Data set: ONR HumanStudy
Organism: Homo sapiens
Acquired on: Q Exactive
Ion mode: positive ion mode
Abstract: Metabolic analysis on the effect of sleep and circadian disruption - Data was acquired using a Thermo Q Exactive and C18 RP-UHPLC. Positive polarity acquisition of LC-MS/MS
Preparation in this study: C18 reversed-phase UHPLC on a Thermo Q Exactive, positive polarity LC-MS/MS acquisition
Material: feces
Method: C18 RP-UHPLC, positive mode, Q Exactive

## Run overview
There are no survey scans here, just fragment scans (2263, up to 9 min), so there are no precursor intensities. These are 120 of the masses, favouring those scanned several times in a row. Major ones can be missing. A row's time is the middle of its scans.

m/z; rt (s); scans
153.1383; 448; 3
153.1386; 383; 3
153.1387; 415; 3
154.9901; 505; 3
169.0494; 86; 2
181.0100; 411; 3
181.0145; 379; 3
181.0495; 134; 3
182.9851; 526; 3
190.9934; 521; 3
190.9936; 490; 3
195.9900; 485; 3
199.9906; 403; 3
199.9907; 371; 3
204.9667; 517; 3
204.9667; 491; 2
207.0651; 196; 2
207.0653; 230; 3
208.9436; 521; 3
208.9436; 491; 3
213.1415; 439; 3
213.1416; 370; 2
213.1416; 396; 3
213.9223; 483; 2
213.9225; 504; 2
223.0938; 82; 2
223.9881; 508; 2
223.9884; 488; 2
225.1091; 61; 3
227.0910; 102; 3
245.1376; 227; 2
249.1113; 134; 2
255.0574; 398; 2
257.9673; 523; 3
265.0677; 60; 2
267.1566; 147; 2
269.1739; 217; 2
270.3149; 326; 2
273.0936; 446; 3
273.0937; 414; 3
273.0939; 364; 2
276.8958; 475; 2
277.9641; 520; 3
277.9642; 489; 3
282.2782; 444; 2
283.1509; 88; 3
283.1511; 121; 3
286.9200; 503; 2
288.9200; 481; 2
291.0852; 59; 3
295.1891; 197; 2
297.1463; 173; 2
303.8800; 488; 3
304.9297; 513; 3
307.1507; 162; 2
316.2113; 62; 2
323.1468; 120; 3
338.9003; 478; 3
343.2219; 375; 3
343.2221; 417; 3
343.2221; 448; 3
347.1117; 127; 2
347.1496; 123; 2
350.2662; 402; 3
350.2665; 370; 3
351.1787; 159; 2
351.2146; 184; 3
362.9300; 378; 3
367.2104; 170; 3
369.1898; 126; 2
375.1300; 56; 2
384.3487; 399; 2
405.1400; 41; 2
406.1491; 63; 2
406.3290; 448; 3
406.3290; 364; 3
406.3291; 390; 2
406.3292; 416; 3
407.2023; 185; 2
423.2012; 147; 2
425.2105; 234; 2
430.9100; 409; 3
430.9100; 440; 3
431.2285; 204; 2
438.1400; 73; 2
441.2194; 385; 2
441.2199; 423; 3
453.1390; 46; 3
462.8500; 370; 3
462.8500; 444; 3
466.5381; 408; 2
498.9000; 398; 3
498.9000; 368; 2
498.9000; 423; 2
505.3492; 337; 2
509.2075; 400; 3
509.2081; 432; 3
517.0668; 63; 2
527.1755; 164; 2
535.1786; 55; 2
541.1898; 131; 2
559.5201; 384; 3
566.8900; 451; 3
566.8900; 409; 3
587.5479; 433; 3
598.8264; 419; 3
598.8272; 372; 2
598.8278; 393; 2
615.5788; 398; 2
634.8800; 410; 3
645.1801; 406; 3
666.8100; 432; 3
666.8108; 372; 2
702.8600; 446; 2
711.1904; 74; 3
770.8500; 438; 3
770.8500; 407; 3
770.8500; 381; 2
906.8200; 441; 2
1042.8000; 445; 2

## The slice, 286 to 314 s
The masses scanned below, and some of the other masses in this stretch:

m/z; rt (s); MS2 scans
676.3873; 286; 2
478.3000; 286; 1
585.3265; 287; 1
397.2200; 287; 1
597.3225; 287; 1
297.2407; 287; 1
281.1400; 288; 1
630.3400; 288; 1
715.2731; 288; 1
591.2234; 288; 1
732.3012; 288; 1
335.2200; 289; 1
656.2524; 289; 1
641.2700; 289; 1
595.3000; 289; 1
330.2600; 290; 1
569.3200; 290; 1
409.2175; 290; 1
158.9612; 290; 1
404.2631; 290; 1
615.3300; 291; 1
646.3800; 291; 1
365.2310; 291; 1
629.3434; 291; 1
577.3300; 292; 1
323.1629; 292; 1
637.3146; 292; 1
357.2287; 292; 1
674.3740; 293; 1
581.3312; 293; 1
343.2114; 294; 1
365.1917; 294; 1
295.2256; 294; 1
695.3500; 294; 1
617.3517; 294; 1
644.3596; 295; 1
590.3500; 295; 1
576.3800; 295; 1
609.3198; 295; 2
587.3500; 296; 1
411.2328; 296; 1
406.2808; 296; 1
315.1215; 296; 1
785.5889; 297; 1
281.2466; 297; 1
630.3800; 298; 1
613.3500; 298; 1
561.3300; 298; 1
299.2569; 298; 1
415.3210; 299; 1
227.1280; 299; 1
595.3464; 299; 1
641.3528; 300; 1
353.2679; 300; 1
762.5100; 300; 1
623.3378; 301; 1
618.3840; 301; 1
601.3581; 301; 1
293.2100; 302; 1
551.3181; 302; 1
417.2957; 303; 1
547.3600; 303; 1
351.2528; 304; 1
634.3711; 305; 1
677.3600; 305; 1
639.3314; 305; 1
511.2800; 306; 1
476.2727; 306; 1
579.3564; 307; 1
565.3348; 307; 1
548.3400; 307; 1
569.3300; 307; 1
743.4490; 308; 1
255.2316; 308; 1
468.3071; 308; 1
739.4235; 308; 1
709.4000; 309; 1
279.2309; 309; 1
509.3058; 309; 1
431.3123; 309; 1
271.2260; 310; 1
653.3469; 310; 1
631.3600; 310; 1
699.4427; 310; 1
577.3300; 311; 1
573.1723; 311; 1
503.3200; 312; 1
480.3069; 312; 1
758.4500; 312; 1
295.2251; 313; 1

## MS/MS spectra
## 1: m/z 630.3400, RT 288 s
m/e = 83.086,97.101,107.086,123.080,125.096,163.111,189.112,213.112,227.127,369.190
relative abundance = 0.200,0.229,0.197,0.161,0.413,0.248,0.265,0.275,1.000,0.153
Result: Fragments with one fitting formula: 107.086 C8H11+, 97.101 C7H13+, 83.086 C6H11+. No confident formula. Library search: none.

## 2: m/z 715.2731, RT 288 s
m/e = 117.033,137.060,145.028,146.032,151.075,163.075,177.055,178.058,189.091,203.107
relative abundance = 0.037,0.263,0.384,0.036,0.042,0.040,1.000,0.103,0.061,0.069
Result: Fragments: 203.107 C13H15O2+, 177.055 C10H9O3+, 145.028 C9H5O2+, 137.060 C8H9O2+. Ion formula probably C40H43O12+. Confidence 0.88. Class: Dibenzylbutane lignans.

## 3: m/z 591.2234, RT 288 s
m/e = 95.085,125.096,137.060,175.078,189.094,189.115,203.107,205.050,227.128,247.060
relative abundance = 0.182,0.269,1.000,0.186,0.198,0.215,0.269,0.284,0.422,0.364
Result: Fragments with one fitting formula: 95.085 C7H11+. No confident formula. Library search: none.

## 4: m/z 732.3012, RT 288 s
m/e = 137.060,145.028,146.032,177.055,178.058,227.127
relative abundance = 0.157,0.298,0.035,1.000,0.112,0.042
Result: Tentatively COc1cc(C=CC(=O)OCC(Cc2ccc(O)c(OC)c2)C(COC(=O)C=Cc2ccc(O)c(OC)c2)Cc2ccc(O)c(OC)c2)ccc1O (C40H42O12, [M+NH4]+). Confidence 0.64. Class: Dibenzylbutane lignans.
Candidates for C40H42O12 [M+NH4]+, with the chance of each:
COc1cc(C=CC(=O)OCC(Cc2ccc(O)c(OC)c2)C(COC(=O)C=Cc2ccc(O)c(OC)c2)Cc2ccc(O)c(OC)c2)ccc1O (0.64)
COc1ccc(C=CC(=O)OCC(Cc2ccc(O)c(OC)c2)C(COC(=O)C=Cc2ccc(O)c(OC)c2)Cc2ccc(O)c(OC)c2)cc1O (0.07)
not listed (0.29)

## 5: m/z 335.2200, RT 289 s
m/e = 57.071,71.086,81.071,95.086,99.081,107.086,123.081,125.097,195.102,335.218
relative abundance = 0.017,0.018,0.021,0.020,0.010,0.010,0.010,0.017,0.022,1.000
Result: Fragments with one fitting formula: 123.081 C8H11O+, 95.086 C7H11+, 81.071 C6H9+, 71.086 C5H11+, 57.071 C4H9+. Candidate ion formulas, none certain: C20H31O4+, score 0.43. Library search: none.

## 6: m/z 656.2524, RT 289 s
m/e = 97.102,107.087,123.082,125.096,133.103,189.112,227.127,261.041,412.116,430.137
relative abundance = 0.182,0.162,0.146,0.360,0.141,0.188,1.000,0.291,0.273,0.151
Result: Fragments with one fitting formula: 125.096 C8H13O+, 97.102 C7H13+. No confident formula. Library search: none.

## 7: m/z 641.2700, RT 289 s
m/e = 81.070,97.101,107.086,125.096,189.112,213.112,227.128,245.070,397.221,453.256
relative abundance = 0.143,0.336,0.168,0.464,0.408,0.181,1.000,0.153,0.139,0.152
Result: Fragments with one fitting formula: 107.086 C8H11+, 97.101 C7H13+, 81.070 C6H9+. No confident formula. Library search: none.

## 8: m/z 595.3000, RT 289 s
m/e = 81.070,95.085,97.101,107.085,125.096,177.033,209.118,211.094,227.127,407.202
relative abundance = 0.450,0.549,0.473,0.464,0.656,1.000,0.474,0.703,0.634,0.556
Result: Fragments with one fitting formula: 107.085 C8H11+, 97.101 C7H13+, 95.085 C7H11+, 81.070 C6H9+. No confident formula. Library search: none.

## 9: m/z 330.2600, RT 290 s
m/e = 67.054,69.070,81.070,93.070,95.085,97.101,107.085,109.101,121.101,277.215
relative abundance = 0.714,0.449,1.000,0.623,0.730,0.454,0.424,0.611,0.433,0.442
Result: Fragments with one fitting formula: 109.101 C8H13+, 95.085 C7H11+, 93.070 C7H9+, 81.070 C6H9+, 67.054 C5H7+. No confident formula. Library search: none.

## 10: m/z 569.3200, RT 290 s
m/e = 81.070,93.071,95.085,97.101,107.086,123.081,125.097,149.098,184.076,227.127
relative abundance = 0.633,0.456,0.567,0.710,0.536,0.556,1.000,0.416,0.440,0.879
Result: Fragments with one fitting formula: 123.081 C8H11O+, 107.086 C8H11+, 97.101 C7H13+, 95.085 C7H11+, 81.070 C6H9+. No confident formula. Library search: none.

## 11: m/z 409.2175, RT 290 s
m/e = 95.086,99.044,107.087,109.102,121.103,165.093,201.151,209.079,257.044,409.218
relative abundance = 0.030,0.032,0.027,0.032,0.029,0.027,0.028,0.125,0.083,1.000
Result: The ion is C20H34NaO7+. Another ion of the same compound would help confirm this.

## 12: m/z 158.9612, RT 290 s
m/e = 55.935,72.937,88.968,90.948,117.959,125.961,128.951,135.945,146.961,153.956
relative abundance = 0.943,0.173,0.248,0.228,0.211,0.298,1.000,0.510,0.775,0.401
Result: Reads as inorganic or metal-containing ion. Confidence 0.80.

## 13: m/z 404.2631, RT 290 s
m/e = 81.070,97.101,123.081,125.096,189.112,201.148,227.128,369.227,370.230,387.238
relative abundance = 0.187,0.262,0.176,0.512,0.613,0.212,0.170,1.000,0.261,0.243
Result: Assigned product ions: 369.227 C20H33O6+, 189.112 C9H17O4+, 125.096 C8H13O+. C20H38NO7+; most likely C20H34O7 as [M+NH4]+. No structure assigned. Confidence 0.96.

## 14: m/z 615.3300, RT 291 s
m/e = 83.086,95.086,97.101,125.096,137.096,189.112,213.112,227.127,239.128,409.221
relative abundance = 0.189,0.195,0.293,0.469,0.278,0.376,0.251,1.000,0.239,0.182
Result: Fragments with one fitting formula: 97.101 C7H13+, 95.086 C7H11+, 83.086 C6H11+. Candidate ion formulas, none certain: C38H47O7+, score 0.21. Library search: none.

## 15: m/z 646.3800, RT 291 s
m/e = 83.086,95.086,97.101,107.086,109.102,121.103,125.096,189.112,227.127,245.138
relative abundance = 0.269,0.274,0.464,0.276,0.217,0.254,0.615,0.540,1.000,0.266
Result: Fragments with one fitting formula: 107.086 C8H11+, 97.101 C7H13+, 95.086 C7H11+, 83.086 C6H11+. No confident formula. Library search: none.

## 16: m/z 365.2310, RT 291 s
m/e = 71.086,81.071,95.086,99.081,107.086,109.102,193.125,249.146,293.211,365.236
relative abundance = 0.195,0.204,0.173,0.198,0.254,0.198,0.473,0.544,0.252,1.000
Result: Fragments with one fitting formula: 107.086 C8H11+, 99.081 C6H11O+, 95.086 C7H11+, 81.071 C6H9+, 71.086 C5H11+. No confident formula. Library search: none.

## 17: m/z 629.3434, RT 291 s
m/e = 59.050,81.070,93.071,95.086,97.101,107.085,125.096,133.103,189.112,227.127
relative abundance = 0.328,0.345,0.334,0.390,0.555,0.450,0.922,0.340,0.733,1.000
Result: Fragments with one fitting formula: 107.085 C8H11+, 97.101 C7H13+, 95.086 C7H11+, 93.071 C7H9+, 81.070 C6H9+. No confident formula. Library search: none.

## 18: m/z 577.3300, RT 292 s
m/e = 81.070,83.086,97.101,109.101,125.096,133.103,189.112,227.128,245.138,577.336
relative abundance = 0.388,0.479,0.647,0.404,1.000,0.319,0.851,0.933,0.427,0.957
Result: Fragments with one fitting formula: 125.096 C8H13O+, 109.101 C8H13+, 97.101 C7H13+, 83.086 C6H11+, 81.070 C6H9+. No confident formula. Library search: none.

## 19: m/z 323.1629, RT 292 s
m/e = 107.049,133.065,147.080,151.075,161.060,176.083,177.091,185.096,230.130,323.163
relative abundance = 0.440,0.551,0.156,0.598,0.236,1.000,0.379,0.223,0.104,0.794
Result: Candidate ion formulas, none certain: C21H23O3+, score 0.81. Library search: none.

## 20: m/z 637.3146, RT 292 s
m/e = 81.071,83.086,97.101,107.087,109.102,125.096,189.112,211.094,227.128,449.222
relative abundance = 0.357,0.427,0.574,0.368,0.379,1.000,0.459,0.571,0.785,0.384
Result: Fragments with one fitting formula: 97.101 C7H13+, 83.086 C6H11+, 81.071 C6H9+. No confident formula. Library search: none.

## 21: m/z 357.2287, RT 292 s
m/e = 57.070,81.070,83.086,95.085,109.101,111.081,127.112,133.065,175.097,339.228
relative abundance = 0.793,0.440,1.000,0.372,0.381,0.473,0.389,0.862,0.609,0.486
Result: Fragments with one fitting formula: 127.112 C8H15O+, 109.101 C8H13+, 83.086 C6H11+, 81.070 C6H9+, 57.070 C4H9+. Candidate ion formulas, none certain: C19H33O6+, score 0.11. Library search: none.

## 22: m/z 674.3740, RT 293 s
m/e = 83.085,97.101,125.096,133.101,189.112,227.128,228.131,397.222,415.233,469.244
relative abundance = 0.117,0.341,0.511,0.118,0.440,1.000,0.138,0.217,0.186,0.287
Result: Ion formula probably C33H56NO13+. Another ion of the same compound would help confirm this. Confidence 0.77.

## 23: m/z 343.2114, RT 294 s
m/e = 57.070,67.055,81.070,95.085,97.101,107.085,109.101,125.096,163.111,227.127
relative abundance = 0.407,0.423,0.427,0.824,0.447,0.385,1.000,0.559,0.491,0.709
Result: The ion is C18H31O6+. Confidence 0.96.

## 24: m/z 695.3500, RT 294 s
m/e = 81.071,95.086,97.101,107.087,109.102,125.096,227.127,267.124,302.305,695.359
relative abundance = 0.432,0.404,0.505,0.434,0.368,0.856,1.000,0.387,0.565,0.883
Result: Fragments with one fitting formula: 97.101 C7H13+, 95.086 C7H11+, 81.071 C6H9+. No confident formula. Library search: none.

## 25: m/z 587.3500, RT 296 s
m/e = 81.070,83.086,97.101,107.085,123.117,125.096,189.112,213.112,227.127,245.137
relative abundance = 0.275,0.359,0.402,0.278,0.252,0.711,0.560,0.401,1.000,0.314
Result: Fragments with one fitting formula: 123.117 C9H15+, 107.085 C8H11+, 97.101 C7H13+, 83.086 C6H11+, 81.070 C6H9+. Candidate ion formulas, none certain: C29H51N2O10+, score 0.14; C33H51N2O5S+, score 0.12. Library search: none.

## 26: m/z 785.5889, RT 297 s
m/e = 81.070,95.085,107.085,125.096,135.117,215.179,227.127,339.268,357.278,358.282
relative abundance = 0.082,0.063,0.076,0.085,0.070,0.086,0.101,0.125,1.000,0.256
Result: C48H81O8+; most likely C48H80O8 as [M+H]+. No structure assigned. Confidence 0.79.

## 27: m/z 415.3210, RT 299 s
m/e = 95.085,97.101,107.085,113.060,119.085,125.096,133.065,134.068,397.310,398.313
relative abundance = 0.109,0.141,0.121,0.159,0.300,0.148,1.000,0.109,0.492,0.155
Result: Assigned product ions: 397.310 C27H41O2+, 133.065 C9H9O+, 119.085 C9H11+. The ion is C27H43O3+. Confidence 1.00. Class: Steroids and steroid derivatives.

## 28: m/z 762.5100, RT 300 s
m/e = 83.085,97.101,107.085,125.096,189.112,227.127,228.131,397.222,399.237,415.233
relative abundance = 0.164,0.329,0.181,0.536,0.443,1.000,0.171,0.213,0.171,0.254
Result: Fragments with one fitting formula: 107.085 C8H11+, 97.101 C7H13+, 83.085 C6H11+. No confident formula. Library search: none.

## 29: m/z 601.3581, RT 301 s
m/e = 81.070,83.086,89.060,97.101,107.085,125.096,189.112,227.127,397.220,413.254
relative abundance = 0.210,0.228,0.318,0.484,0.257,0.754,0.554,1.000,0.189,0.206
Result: The ion is C31H53O11+. Another ion of the same compound would help confirm this. Confidence 0.95.

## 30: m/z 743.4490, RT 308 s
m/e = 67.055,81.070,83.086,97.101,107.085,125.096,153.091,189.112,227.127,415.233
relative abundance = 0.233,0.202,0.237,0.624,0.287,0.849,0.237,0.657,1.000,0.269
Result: Fragments with one fitting formula: 107.085 C8H11+, 97.101 C7H13+, 83.086 C6H11+, 81.070 C6H9+, 67.055 C5H7+. Candidate ion formulas, none certain: C46H63O8+, score 0.18. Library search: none.

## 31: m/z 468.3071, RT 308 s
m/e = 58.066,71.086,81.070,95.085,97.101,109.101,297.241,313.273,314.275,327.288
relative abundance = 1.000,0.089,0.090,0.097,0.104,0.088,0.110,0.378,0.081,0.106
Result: Neutral losses: C2H8NO4P to 327.288. Ion formula probably C22H47NO7P+. Confidence 0.89. Class: Glycerophospholipids. A better scan would help confirm this.

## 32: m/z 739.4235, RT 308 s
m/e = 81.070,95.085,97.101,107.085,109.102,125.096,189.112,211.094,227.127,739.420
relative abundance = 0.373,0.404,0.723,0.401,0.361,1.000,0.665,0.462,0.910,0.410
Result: Ion formula probably C37H64NaO13+. Another ion of the same compound would help confirm this. Confidence 0.64.

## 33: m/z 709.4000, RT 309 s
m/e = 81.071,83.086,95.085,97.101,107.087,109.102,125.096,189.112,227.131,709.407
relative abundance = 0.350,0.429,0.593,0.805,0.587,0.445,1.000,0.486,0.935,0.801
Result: Fragments with one fitting formula: 107.087 C8H11+, 97.101 C7H13+, 95.085 C7H11+, 83.086 C6H11+, 81.071 C6H9+. No confident formula. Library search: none.

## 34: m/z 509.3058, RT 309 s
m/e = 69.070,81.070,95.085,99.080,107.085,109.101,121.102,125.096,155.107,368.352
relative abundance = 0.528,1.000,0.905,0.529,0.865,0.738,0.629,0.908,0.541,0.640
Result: Ion formula probably C26H46NaO8+. Another ion of the same compound would help confirm this. Confidence 0.56.

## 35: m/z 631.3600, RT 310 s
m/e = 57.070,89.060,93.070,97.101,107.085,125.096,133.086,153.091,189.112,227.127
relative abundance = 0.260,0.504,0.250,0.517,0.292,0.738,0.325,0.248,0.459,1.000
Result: Fragments with one fitting formula: 107.085 C8H11+, 97.101 C7H13+, 93.070 C7H9+, 89.060 C4H9O2+, 57.070 C4H9+. Commonly read as 89.060 (polyethylene glycol unit), though other structures fit. No confident formula. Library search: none.

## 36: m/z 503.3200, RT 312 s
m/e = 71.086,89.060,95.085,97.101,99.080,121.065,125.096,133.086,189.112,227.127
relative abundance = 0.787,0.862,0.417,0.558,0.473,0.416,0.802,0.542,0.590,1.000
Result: Fragments with one fitting formula: 97.101 C7H13+, 95.085 C7H11+, 89.060 C4H9O2+, 71.086 C5H11+. Commonly read as 89.060 (polyethylene glycol unit), though other structures fit. Candidate ion formulas, none certain: C26H47O9+, score 0.45. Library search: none.

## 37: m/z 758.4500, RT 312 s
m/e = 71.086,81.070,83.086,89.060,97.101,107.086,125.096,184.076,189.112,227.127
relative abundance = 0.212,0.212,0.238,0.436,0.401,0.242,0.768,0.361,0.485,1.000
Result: Fragments with one fitting formula: 107.086 C8H11+, 97.101 C7H13+, 89.060 C4H9O2+, 83.086 C6H11+, 71.086 C5H11+. Commonly read as 89.060 (polyethylene glycol unit), though other structures fit. Candidate ion formulas, none certain: C42H64NO11+, score 0.08. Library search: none.

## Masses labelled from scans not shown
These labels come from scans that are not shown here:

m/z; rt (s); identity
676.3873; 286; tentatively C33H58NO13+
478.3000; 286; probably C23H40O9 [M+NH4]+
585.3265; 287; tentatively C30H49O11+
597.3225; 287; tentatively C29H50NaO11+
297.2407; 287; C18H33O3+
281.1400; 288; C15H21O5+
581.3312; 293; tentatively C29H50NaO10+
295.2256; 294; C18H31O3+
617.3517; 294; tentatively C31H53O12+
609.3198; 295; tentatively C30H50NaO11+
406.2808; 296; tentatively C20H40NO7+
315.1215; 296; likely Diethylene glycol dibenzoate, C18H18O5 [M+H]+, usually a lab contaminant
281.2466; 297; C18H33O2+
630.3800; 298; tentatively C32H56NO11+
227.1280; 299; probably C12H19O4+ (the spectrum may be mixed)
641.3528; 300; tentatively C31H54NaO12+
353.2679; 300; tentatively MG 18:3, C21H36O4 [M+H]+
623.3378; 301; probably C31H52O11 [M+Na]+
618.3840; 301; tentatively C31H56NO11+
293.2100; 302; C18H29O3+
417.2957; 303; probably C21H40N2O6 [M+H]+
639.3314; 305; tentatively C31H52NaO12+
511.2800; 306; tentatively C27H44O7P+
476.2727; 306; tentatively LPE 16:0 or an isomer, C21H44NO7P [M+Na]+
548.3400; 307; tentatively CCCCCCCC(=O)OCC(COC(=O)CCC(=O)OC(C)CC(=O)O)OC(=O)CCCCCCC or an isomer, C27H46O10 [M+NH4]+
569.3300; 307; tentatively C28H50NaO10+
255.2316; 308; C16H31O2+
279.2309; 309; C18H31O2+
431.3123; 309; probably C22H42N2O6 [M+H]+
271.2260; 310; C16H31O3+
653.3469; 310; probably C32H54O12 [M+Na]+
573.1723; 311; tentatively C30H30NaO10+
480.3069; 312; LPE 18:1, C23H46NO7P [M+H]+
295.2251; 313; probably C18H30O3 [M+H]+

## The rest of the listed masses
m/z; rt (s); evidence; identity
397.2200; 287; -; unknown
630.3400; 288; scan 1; unknown
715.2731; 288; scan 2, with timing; probably [M+H]+ of the molecule that gives 732.3012 (C40H42O12)
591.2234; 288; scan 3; unknown
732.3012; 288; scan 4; tentatively COc1cc(C=CC(=O)OCC(Cc2ccc(O)c(OC)c2)C(COC(=O)C=Cc2ccc(O)c(OC)c2)Cc2ccc(O)c(OC)c2)ccc1O, C40H42O12 [M+NH4]+
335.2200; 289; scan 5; unknown
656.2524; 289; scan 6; unknown
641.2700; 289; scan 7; unknown
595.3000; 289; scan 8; unknown
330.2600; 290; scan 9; unknown
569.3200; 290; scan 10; unknown
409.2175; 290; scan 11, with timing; probably [M+Na]+ of the molecule that gives 404.2631 (C20H34O7)
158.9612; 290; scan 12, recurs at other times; probably an inorganic or metal-containing ion (perhaps background, or a peak's tail)
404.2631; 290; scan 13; probably C20H34O7 [M+NH4]+
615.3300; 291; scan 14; unknown
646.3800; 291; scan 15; unknown
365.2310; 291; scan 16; unknown
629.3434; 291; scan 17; unknown
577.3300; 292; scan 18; unknown
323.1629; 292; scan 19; unknown
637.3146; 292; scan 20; unknown
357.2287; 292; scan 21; unknown
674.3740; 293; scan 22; tentatively C33H56NO13+
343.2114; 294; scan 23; C18H31O6+
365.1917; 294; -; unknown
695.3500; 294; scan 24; unknown
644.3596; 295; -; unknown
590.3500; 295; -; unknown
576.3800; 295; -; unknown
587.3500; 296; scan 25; unknown
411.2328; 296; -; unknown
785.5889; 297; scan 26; probably C48H80O8 [M+H]+
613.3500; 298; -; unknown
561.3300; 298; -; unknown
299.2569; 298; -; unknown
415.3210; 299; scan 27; C27H43O3+
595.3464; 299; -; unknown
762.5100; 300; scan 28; unknown
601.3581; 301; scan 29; probably C31H53O11+
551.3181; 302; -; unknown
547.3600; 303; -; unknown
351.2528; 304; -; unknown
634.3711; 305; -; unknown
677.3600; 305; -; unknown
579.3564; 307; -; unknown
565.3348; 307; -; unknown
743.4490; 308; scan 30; unknown
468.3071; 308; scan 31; tentatively C22H47NO7P+
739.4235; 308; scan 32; tentatively C37H64NaO13+
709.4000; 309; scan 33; unknown
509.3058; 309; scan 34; tentatively C26H46NaO8+
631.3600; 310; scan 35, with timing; probably [M+H]+ of the molecule that gives 653.3469 (C32H54O12)
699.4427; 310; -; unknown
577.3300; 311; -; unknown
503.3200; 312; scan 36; unknown
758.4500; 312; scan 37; unknown

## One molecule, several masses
- At 288 s, 2 masses probably come from one molecule, tentatively COc1cc(C=CC(=O)OCC(Cc2ccc(O)c(OC)c2)C(COC(=O)C=Cc2ccc(O)c(OC)c2)Cc2ccc(O)c(OC)c2)ccc1O (C40H42O12): 732.3012 [M+NH4]+ and 715.2731 [M+H]+.
- At 290 s, 2 masses probably come from one molecule, C20H34O7: 404.2631 [M+NH4]+ and 409.2175 [M+Na]+.
- At 310 s, 2 masses probably come from one molecule, C32H54O12: 653.3469 [M+Na]+ and 631.3600 [M+H]+.